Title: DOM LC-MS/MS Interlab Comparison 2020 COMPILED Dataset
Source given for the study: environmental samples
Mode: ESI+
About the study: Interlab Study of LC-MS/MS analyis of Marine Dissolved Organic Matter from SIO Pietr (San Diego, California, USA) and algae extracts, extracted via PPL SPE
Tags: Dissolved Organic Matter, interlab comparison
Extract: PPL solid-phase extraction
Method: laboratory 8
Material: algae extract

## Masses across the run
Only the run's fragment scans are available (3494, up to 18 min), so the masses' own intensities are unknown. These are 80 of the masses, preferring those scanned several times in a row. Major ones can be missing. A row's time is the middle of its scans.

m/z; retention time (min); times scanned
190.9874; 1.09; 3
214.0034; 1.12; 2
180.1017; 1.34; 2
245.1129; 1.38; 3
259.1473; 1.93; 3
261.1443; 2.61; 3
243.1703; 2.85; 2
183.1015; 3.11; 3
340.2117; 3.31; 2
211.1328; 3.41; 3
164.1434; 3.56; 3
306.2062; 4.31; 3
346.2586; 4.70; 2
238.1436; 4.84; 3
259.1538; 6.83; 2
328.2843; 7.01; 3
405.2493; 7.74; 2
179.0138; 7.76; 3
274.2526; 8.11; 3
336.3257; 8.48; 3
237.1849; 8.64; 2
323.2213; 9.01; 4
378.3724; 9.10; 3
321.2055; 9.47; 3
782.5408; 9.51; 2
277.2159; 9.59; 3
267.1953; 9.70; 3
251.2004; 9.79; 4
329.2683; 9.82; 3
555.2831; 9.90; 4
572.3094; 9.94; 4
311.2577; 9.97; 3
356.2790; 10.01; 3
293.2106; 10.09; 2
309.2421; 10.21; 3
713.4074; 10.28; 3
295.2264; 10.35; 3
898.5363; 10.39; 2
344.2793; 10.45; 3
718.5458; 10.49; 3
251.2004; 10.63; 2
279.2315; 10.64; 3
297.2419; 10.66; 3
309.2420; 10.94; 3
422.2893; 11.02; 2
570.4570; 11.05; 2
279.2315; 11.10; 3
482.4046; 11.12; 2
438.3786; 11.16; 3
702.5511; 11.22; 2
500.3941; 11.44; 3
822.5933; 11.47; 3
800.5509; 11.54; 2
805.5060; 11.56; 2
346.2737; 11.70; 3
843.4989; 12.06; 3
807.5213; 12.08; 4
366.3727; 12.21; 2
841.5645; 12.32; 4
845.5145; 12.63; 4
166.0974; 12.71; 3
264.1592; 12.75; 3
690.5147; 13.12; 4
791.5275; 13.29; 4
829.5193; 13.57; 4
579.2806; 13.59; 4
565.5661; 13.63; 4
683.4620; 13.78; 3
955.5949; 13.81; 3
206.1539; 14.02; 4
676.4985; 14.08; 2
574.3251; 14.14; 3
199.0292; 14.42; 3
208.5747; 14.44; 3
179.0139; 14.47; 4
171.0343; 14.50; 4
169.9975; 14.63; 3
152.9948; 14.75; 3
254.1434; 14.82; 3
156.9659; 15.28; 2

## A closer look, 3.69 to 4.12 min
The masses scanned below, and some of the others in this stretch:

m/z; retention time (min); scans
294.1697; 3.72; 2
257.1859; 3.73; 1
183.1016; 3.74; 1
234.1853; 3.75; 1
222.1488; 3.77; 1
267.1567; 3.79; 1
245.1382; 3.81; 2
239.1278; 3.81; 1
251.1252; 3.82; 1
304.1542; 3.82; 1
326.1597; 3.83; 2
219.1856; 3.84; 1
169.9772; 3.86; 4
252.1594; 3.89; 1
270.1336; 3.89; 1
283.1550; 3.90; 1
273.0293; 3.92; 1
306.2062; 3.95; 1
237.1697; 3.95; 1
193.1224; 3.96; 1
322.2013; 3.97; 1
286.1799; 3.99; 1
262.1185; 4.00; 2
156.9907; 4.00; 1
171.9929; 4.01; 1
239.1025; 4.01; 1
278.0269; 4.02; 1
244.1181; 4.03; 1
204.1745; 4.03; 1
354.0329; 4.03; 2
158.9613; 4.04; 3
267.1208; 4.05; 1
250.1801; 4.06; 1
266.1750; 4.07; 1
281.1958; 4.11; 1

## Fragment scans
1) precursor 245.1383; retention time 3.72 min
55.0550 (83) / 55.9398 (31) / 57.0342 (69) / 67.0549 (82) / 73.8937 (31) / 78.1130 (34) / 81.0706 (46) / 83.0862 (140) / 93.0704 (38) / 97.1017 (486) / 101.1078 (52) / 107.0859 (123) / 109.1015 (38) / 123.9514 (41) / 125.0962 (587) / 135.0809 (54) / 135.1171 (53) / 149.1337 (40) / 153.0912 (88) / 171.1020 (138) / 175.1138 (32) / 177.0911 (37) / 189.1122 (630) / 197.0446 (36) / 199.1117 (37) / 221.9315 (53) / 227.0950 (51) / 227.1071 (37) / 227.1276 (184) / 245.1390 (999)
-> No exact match. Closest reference: Diethyl 2-methyl-3-oxosuccinate, CCOC(=O)C(=O)C(C)C(=O)OCC ([M+H]+ 203.0914), shifted by +42.0470 (+C3H6). So [M+H]+ of C12H20O5. The link is tentative.
Peak assignments: 245.1390 C12H21O5+ precursor; 189.1122 C9H17O4+ (loss of C3H4O); 171.1020 C9H15O3+ (loss of C3H6O2); 153.0912 C9H13O2+ (loss of C3H8O3); 149.1337 C11H17+ (loss of CH4O5); 135.1171 C10H15+ (loss of C2H6O5); 135.0809 C9H11O+; 125.0962 C8H13O+ (loss of C4H8O4); 109.1015 C8H13+ (loss of C4H8O5); 107.0859 C8H11+ (loss of C4H10O5); 97.1017 C7H13+ (loss of C5H8O5); 93.0704 C7H9+ (loss of C5H12O5); 83.0862 C6H11+ (loss of C6H10O5); 81.0706 C6H9+ (loss of C6H12O5); 67.0549 C5H7+ (loss of C7H14O5); 57.0342 C3H5O+ (loss of C9H16O4); 55.0550 C4H7+ (loss of C8H14O5)

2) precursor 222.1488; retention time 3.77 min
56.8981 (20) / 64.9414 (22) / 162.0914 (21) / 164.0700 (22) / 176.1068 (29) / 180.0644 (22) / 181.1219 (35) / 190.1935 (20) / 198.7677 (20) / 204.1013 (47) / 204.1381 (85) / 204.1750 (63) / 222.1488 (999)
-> Ion formula C13H20NO2+; adduct and structure open.

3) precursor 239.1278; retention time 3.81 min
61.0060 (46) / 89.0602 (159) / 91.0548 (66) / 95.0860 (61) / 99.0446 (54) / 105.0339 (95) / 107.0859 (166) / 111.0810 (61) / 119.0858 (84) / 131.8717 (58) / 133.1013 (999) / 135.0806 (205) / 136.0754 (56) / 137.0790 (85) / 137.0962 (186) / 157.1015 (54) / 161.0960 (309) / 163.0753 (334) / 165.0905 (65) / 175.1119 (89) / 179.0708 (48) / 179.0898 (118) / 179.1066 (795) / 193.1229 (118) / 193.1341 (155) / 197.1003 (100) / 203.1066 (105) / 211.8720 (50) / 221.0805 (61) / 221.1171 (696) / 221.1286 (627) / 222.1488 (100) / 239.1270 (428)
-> C13H19O4+; most likely C13H18O4 as [M+H]+. No structure assigned.
Peak assignments: 239.1270 C13H19O4+ precursor; 221.1171 C13H17O3+ (loss of H2O); 203.1066 C13H15O2+ (loss of 2 H2O); 193.1229 C12H17O2+ (loss of CH2O2); 179.1066 C11H15O2+ (loss of C2H4O2); 179.0708 C10H11O3+ (loss of C3H8O); 175.1119 C12H15O+ (loss of CH2O2 + H2O); 165.0905 C10H13O2+ (loss of C3H6O2); 163.0753 C10H11O2+ (loss of C3H8O2); 161.0960 C11H13O+ (loss of C2H6O3); 157.1015 C12H13+; 137.0962 C9H13O+ (loss of C4H6O3); 135.0806 C9H11O+ (loss of C4H8O3); 133.1013 C10H13+ (loss of C3H6O4); 119.0858 C9H11+ (loss of C4H8O4); 111.0810 C7H11O+ (loss of C6H8O3); 107.0859 C8H11+ (loss of C5H8O4); 105.0339 C7H5O+ (loss of C6H14O3); 99.0446 C5H7O2+ (loss of C8H12O2); 95.0860 C7H11+ (loss of C6H8O4); 91.0548 C7H7+ (loss of C6H12O4); 89.0602 C4H9O2+ (loss of C9H10O2)

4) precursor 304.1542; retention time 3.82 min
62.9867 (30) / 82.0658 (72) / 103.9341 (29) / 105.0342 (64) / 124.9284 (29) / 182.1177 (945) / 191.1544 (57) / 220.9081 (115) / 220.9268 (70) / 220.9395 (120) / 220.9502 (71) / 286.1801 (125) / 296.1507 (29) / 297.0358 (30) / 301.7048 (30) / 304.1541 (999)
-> C17H22NO4+; most likely C17H21NO4 as [M+H]+. No structure assigned. Likely class: Benzene and substituted derivatives.
Chance of each structure for C17H21NO4 [M+H]+: 36% Cocaine, COC(=O)C1C(OC(=O)c2ccccc2)CC2CCC1N2C; 8% CCOC(=O)C1C2CCC(CC1OC(=O)c1ccccc1)N2; 3% COC(=O)C1(OC(=O)c2ccccc2)CC2CCC(C1)N2C; 53% something else
Peak assignments: 304.1541 C17H22NO4+ precursor; 182.1177 C10H16NO2+ (loss of C7H6O2); 105.0342 C7H5O+ (loss of C10H17NO3); 82.0658 C5H8N+

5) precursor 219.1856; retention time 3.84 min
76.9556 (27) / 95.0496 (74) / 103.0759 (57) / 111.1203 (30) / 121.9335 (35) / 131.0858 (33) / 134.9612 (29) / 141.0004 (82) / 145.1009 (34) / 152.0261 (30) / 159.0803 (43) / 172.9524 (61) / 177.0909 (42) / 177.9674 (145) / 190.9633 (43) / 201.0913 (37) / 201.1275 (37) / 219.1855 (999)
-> Small ions: 131.0858 C10H11+. No formula scored well. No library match.

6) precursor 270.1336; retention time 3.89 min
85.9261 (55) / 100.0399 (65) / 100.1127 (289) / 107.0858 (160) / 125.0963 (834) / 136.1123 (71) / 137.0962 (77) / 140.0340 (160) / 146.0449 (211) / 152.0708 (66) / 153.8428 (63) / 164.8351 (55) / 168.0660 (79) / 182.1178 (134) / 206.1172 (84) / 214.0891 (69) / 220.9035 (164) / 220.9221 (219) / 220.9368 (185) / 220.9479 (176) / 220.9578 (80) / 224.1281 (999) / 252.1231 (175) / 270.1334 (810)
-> Ion formula C13H20NO5+; adduct and structure open.
Peak assignments: 270.1334 C13H20NO5+ precursor; 252.1231 C13H18NO4+ (loss of H2O); 224.1281 C12H18NO3+ (loss of CH2O2); 206.1172 C12H16NO2+ (loss of CH2O2 + H2O); 182.1178 C10H16NO2+ (loss of C3H4O3); 168.0660 C8H10NO3+ (loss of C5H10O2); 152.0708 C8H10NO2+ (loss of C5H10O3); 146.0449 C5H8NO4+ (loss of C8H12O); 140.0340 C6H6NO3+ (loss of C7H14O2); 137.0962 C9H13O+ (loss of C4H7NO4); 136.1123 C9H14N+ (loss of C4H6O5); 125.0963 C8H13O+ (loss of C5H7NO4); 107.0858 C8H11+ (loss of C5H9NO5); 100.1127 C6H14N+ (loss of C7H6O5); 100.0399 C4H6NO2+ (loss of C9H14O3)

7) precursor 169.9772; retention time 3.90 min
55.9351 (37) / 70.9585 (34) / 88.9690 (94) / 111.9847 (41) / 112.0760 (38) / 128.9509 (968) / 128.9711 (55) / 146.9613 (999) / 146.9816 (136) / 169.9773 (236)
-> Likely inorganic or metal-containing ion.

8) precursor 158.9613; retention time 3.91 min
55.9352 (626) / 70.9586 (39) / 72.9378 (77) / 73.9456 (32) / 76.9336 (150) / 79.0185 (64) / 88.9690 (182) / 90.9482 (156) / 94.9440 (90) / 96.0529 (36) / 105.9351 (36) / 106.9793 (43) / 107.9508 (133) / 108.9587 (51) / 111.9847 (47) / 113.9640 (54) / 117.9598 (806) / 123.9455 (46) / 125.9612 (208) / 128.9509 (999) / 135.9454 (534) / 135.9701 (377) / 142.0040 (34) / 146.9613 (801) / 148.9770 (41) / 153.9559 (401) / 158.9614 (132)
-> Likely salt cluster ion.

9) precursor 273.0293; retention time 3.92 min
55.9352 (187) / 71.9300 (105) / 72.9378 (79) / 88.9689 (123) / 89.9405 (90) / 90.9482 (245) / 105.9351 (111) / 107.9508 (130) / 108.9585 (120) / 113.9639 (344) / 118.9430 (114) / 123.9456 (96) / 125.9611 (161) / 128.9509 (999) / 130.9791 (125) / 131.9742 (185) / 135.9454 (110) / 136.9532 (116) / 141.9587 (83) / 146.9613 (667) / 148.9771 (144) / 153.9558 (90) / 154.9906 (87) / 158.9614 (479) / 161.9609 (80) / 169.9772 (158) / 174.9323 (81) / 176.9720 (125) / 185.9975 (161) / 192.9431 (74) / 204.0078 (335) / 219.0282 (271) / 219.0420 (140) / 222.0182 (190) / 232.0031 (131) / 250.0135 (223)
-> Likely inorganic or metal-containing ion.

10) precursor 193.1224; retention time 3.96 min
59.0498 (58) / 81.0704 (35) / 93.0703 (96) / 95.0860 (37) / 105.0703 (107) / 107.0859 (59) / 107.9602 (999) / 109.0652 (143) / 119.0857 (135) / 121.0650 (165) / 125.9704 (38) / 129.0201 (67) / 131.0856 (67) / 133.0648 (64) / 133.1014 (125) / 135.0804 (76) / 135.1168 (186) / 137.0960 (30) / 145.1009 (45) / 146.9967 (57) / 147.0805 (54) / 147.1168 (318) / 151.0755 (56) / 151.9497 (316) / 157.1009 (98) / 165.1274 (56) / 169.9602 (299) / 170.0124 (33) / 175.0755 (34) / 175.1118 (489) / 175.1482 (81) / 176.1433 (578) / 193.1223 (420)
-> Ion formula C12H17O2+; adduct and structure open.

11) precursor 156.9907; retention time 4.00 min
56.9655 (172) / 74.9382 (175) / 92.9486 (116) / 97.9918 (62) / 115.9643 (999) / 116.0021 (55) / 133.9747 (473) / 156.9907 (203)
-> Likely inorganic or metal-containing ion.

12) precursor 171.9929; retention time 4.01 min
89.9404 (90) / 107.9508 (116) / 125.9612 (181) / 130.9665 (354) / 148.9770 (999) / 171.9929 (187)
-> Likely inorganic or metal-containing ion.

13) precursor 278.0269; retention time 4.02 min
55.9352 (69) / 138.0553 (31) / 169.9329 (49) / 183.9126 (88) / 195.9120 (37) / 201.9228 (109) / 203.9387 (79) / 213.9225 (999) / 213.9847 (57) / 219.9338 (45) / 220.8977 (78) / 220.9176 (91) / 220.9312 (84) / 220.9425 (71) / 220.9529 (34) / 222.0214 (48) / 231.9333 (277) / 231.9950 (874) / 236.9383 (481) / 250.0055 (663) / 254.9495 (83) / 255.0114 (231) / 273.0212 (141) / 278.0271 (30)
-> Likely inorganic or metal-containing ion.

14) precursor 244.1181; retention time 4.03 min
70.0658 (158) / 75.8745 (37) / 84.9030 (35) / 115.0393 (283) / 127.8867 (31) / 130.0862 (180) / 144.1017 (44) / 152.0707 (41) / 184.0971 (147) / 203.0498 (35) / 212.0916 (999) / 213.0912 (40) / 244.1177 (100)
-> C11H18NO5+; most likely C11H17NO5 as [M+H]+. No structure assigned. This scan alone may not settle the call.
Chance of each structure for C11H17NO5 [M+H]+: 24% methyl 1-(4-methoxy-4-oxobutanoyl)pyrrolidine-2-carboxylate, COC(=O)CCC(=O)N1CCCC1C(=O)OC; 76% something else
Peak assignments: 244.1177 C11H18NO5+ precursor; 212.0916 C10H14NO4+ (loss of CH4O); 184.0971 C9H14NO3+ (loss of C2H4O2); 152.0707 C8H10NO2+ (loss of C3H8O3); 144.1017 C7H14NO2+ (loss of C4H4O3); 130.0862 C6H12NO2+ (loss of C5H6O3); 115.0393 C5H7O3+ (loss of C6H11NO2); 70.0658 C4H8N+ (loss of C7H10O5)

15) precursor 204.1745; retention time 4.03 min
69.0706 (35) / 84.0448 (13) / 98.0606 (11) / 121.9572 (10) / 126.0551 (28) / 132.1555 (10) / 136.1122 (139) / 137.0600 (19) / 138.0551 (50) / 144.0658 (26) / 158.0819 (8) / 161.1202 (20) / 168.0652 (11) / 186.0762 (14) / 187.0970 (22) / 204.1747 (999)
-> Ion formula C14H22N+; adduct and structure open.
Peak assignments: 204.1747 C14H22N+ precursor; 161.1202 C11H15N+•; 136.1122 C9H14N+ (loss of C5H8); 69.0706 C5H9+ (loss of C9H13N)

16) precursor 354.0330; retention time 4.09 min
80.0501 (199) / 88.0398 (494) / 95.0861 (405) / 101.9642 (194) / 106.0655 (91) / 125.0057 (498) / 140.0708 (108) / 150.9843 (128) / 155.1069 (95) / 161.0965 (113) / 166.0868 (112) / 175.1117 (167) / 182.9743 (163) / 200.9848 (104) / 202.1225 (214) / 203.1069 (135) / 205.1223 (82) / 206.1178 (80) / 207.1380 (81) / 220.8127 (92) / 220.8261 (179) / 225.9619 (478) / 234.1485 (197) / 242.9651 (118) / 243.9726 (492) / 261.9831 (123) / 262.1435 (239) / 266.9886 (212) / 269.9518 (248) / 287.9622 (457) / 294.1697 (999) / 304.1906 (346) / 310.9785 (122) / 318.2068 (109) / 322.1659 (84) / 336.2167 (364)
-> Likely inorganic or metal-containing ion. This scan alone may not settle the call.

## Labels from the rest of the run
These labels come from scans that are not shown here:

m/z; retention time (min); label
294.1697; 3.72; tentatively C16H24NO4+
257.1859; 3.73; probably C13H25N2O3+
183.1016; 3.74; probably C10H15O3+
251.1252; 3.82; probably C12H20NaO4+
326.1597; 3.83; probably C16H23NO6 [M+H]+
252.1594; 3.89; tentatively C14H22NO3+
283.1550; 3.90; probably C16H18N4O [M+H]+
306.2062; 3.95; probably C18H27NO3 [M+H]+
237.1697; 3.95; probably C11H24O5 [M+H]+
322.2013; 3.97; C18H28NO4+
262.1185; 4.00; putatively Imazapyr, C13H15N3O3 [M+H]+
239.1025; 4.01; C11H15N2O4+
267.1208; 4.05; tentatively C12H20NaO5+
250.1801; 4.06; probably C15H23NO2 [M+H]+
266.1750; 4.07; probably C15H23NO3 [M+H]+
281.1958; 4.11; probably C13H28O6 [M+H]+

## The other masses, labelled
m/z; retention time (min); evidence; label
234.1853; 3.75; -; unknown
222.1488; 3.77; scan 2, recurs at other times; probably C13H20NO2+ (perhaps background, or a peak's tail)
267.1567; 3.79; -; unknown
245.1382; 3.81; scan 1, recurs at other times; probably C12H20O5 [M+H]+ (perhaps background, or a peak's tail)
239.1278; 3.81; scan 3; probably C13H18O4 [M+H]+
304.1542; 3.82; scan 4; probably C17H21NO4 [M+H]+
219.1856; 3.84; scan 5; unknown
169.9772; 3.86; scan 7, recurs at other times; probably an inorganic or metal-containing ion (perhaps background, or a peak's tail)
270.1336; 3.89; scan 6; C13H20NO5+
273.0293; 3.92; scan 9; probably an inorganic or metal-containing ion
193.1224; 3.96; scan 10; probably C12H17O2+
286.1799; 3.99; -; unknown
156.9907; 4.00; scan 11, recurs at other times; probably an inorganic or metal-containing ion (perhaps background, or a peak's tail)
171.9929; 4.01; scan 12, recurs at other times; probably an inorganic or metal-containing ion (perhaps background, or a peak's tail)
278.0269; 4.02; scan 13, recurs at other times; probably an inorganic or metal-containing ion (perhaps background, or a peak's tail)
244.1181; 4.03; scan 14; probably C11H17NO5 [M+H]+
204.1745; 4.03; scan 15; C14H22N+
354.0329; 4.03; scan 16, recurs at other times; probably an inorganic or metal-containing ion (perhaps background, or a peak's tail)
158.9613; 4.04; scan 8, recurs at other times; probably a salt cluster ion (perhaps background, or a peak's tail)